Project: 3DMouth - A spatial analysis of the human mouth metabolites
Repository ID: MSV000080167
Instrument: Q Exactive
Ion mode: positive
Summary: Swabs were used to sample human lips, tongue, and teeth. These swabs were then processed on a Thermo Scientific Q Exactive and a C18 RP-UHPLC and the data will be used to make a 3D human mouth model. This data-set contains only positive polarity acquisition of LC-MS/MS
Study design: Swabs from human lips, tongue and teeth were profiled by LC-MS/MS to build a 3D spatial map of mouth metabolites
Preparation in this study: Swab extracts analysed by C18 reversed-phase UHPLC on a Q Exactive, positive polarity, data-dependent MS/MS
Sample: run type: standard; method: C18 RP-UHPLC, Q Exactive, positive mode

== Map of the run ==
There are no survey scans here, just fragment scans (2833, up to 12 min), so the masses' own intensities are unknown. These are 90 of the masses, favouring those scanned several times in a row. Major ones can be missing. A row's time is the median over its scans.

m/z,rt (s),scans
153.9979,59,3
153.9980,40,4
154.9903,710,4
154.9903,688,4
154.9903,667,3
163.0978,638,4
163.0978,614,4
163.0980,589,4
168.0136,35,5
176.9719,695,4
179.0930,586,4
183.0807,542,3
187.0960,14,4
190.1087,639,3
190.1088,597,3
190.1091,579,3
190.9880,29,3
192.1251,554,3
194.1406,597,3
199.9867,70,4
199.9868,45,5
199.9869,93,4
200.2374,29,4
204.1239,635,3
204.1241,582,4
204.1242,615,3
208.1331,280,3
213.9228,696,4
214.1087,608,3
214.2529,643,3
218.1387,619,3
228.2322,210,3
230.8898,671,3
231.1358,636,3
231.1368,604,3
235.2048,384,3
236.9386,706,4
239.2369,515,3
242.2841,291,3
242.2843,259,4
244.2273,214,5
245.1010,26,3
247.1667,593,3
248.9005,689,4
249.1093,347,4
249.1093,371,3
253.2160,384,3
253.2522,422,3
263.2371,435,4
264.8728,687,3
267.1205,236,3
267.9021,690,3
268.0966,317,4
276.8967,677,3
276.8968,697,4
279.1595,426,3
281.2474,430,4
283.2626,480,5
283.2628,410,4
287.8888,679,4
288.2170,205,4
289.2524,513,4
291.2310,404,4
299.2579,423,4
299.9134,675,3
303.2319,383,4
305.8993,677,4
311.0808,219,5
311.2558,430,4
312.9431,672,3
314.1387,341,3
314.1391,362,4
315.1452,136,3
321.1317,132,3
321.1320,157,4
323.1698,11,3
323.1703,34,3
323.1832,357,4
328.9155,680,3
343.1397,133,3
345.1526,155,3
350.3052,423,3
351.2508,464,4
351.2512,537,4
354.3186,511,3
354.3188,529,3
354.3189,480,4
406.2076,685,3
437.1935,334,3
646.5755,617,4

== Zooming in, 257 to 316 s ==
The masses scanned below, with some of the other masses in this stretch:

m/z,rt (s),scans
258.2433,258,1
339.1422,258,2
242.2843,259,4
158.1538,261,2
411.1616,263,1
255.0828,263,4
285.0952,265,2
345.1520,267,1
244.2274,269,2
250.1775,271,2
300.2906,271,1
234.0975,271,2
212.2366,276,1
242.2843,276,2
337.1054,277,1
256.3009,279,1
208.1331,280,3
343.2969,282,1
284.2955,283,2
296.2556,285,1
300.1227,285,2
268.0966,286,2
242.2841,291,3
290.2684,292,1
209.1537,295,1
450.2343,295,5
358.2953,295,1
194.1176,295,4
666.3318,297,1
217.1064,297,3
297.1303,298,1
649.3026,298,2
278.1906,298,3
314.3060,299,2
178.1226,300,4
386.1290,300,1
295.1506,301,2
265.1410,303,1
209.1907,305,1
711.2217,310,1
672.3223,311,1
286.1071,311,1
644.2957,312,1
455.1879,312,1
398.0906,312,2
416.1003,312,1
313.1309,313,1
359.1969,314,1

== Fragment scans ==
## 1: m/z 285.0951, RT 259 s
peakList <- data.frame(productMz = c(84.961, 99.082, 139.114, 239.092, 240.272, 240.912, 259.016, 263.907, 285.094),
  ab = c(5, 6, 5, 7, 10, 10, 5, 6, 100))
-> Losses from the precursor: CH2O2 to 239.092. Ion formula probably C11H18NaO7+. This ion alone may not settle the call.

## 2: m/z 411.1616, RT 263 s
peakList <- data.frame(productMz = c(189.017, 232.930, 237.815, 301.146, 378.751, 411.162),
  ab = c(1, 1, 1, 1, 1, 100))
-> Ion formula probably C18H28NaO9+. This ion alone may not settle the call.

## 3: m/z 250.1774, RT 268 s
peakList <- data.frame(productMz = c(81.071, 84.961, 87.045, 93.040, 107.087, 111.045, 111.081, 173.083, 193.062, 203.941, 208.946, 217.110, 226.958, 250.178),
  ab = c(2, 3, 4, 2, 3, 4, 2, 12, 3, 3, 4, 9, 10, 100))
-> The ion is C13H25NNaO2+. This ion alone may not settle the call.

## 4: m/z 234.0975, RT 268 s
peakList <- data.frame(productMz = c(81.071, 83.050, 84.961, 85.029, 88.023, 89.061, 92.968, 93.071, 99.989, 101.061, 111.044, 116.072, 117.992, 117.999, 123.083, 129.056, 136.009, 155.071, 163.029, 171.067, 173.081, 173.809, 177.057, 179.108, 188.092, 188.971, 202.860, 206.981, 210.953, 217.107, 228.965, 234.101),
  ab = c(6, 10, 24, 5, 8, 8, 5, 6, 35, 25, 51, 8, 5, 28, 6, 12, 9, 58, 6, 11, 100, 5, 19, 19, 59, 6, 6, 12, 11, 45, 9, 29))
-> Losses from the precursor: CH2O2 to 188.092. C9H16NO6+; most likely C9H15NO6 as [M+H]+. No structure assigned.

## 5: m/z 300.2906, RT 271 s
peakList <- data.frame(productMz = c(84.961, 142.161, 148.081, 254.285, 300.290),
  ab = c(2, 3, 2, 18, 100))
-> Losses from the precursor: CH2O2 to 254.285. Fragments: 254.285 C17H36N+, 142.161 C9H20N+. C18H38NO2+; most likely C18H37NO2 as [M+H]+. No structure assigned.

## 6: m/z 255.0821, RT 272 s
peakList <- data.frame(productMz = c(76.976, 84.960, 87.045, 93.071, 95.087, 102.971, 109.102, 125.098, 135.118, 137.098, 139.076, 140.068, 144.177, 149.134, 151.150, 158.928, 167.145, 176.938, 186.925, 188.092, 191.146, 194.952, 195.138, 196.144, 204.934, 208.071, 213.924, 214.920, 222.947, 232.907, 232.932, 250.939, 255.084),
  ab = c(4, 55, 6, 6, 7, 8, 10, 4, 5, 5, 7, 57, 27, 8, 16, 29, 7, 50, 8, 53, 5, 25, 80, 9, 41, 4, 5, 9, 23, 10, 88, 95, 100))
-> Small ions: 135.118 C10H15+, 109.102 C8H13+, 95.087 C7H11+, 93.071 C7H9+, 87.045 C4H7O2+. No confident formula. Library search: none.

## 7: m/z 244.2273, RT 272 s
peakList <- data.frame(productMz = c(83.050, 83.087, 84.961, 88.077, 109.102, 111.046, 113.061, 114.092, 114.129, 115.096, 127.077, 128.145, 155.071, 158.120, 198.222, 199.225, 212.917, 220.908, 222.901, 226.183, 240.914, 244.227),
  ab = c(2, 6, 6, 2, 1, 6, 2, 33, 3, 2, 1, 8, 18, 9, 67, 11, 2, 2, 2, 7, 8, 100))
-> Losses from the precursor: CH2O2 to 198.222. Ion formula probably C14H30NO2+. This ion alone may not settle the call.

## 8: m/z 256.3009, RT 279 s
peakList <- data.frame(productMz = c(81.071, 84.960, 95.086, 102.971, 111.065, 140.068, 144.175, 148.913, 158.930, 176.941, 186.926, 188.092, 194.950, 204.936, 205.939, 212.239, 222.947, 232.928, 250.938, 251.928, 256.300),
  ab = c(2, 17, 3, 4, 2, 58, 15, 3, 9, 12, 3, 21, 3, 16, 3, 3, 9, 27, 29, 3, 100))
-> Ion formula probably C17H38N+. The call may need more than this one scan. Much of the strong signal is not assigned to this ion.

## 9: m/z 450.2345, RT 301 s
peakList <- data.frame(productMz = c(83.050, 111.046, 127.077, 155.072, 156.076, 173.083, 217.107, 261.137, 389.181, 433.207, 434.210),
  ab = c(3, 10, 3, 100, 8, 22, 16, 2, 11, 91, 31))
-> Peaks explained: 433.207 C20H33O10+, 217.107 C10H17O5+, 155.072 C8H11O3+. The ion is C20H36NO10+. Likely class: Carboxylic acids and derivatives.

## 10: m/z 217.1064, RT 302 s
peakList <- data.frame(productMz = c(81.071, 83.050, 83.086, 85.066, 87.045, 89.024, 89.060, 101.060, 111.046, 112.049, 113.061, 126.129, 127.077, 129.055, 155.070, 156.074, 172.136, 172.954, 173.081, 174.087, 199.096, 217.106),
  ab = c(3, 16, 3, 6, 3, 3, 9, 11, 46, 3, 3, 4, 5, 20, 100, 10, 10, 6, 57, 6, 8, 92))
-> Fragment formulas: 173.081 C8H13O4+, 155.070 C8H11O3+, 111.046 C6H7O2+. The ion is C10H17O5+.

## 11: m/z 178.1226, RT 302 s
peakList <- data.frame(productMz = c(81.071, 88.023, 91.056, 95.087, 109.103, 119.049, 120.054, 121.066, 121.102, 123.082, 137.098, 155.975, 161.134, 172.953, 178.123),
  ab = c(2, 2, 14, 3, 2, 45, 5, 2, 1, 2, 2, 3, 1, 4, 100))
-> The ion is C11H16NO+.

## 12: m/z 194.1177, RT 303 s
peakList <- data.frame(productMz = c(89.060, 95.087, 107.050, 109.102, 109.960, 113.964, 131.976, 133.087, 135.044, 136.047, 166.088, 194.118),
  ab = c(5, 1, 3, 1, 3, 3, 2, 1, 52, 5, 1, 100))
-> The ion is C11H16NO2+.

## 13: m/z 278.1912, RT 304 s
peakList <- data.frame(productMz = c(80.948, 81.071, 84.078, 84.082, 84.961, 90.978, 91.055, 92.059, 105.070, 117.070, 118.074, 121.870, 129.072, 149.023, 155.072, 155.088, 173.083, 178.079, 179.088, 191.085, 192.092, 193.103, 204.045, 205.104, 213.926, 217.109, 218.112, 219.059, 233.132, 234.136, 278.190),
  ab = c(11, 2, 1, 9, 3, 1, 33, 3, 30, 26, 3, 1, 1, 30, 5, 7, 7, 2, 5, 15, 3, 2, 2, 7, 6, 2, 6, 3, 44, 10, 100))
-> Fragments: 233.132 C18H17+, 191.085 C15H11+, 117.070 C9H9+, 105.070 C8H9+, 91.055 C7H7+, 84.082 C5H10N+. The ion is C20H24N+. Likely class: Dibenzocycloheptenes.

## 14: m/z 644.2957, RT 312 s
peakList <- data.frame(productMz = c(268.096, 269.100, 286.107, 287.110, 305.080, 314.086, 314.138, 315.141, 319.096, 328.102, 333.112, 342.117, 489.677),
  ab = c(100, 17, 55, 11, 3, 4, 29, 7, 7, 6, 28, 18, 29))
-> [2M+NH4]+ of C18H19NO4; best candidate, uncertain: Coumarin 314, CCOC(=O)c1cc2cc3c4c(c2oc1=O)CCCN4CCC3. This ion alone may not settle the call.

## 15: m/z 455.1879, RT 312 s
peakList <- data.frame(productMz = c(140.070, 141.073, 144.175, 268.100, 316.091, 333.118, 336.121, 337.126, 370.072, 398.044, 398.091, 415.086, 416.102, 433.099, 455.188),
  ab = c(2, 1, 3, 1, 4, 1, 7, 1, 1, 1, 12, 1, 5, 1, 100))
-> The ion is C20H32NaO10+. This ion alone may not settle the call.

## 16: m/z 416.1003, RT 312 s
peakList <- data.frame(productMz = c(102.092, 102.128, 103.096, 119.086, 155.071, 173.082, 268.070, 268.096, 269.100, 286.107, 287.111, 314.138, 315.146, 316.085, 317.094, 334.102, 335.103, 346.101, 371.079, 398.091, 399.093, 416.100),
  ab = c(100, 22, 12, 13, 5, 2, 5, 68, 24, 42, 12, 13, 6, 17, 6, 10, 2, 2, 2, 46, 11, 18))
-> Losses from the precursor: H2O to 398.091. Small ions: 119.086 C9H11+, 102.128 C6H16N+. Candidate ion formulas, none certain: C15H25NNaO7P2+, score 0.25. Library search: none.

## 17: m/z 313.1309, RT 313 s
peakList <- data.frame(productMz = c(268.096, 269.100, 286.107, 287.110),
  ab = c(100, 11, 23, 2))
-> Candidate ion formulas, none certain: C16H17N4O3+, score 0.13. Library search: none.

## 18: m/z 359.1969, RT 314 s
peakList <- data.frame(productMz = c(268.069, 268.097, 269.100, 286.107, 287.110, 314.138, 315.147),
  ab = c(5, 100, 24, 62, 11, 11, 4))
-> Losses from the precursor: C2H7N to 314.138. Ion formula probably C20H27N2O4+. Much of the strong signal is not assigned to this ion.

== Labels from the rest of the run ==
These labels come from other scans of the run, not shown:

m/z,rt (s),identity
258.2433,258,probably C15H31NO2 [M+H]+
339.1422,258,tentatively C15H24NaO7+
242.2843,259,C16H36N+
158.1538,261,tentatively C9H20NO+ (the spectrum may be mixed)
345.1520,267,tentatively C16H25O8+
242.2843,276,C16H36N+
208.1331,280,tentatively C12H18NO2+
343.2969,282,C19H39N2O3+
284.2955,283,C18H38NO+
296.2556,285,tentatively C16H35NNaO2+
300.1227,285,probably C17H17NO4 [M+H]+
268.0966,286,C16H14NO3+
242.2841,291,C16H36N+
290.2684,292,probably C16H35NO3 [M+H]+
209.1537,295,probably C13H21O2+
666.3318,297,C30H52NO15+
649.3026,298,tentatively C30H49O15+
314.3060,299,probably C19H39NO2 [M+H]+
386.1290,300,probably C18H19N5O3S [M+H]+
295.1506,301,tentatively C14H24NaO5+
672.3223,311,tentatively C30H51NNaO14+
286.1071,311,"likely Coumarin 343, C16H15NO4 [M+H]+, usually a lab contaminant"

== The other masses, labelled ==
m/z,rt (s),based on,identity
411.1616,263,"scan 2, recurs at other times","tentatively C18H28NaO9+ (perhaps background, or a peak's tail)"
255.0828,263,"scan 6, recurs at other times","no label (perhaps background, or a peak's tail)"
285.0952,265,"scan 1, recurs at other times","tentatively C11H18NaO7+ (perhaps background, or a peak's tail)"
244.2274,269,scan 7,tentatively C14H30NO2+
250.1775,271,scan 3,probably C13H25NNaO2+
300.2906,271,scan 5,probably C18H37NO2 [M+H]+
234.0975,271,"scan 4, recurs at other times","probably C9H15NO6 [M+H]+ (perhaps background, or a peak's tail)"
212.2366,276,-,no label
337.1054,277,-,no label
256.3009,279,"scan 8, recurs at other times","tentatively C17H38N+ (the spectrum may be mixed) (perhaps background, or a peak's tail)"
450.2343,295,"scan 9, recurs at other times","C20H36NO10+ (perhaps background, or a peak's tail)"
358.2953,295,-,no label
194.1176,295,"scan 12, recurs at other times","C11H16NO2+ (perhaps background, or a peak's tail)"
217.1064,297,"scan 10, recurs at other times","C10H17O5+ (perhaps background, or a peak's tail)"
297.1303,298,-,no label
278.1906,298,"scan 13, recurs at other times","C20H24N+ (perhaps background, or a peak's tail)"
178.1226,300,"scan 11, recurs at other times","C11H16NO+ (perhaps background, or a peak's tail)"
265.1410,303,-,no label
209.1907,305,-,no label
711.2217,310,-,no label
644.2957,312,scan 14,"tentatively Coumarin 314, C18H19NO4 [2M+NH4]+, usually a lab contaminant"
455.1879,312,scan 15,probably C20H32NaO10+
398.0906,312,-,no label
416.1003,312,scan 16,no label
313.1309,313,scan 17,no label
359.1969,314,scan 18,tentatively C20H27N2O4+ (the spectrum may be mixed)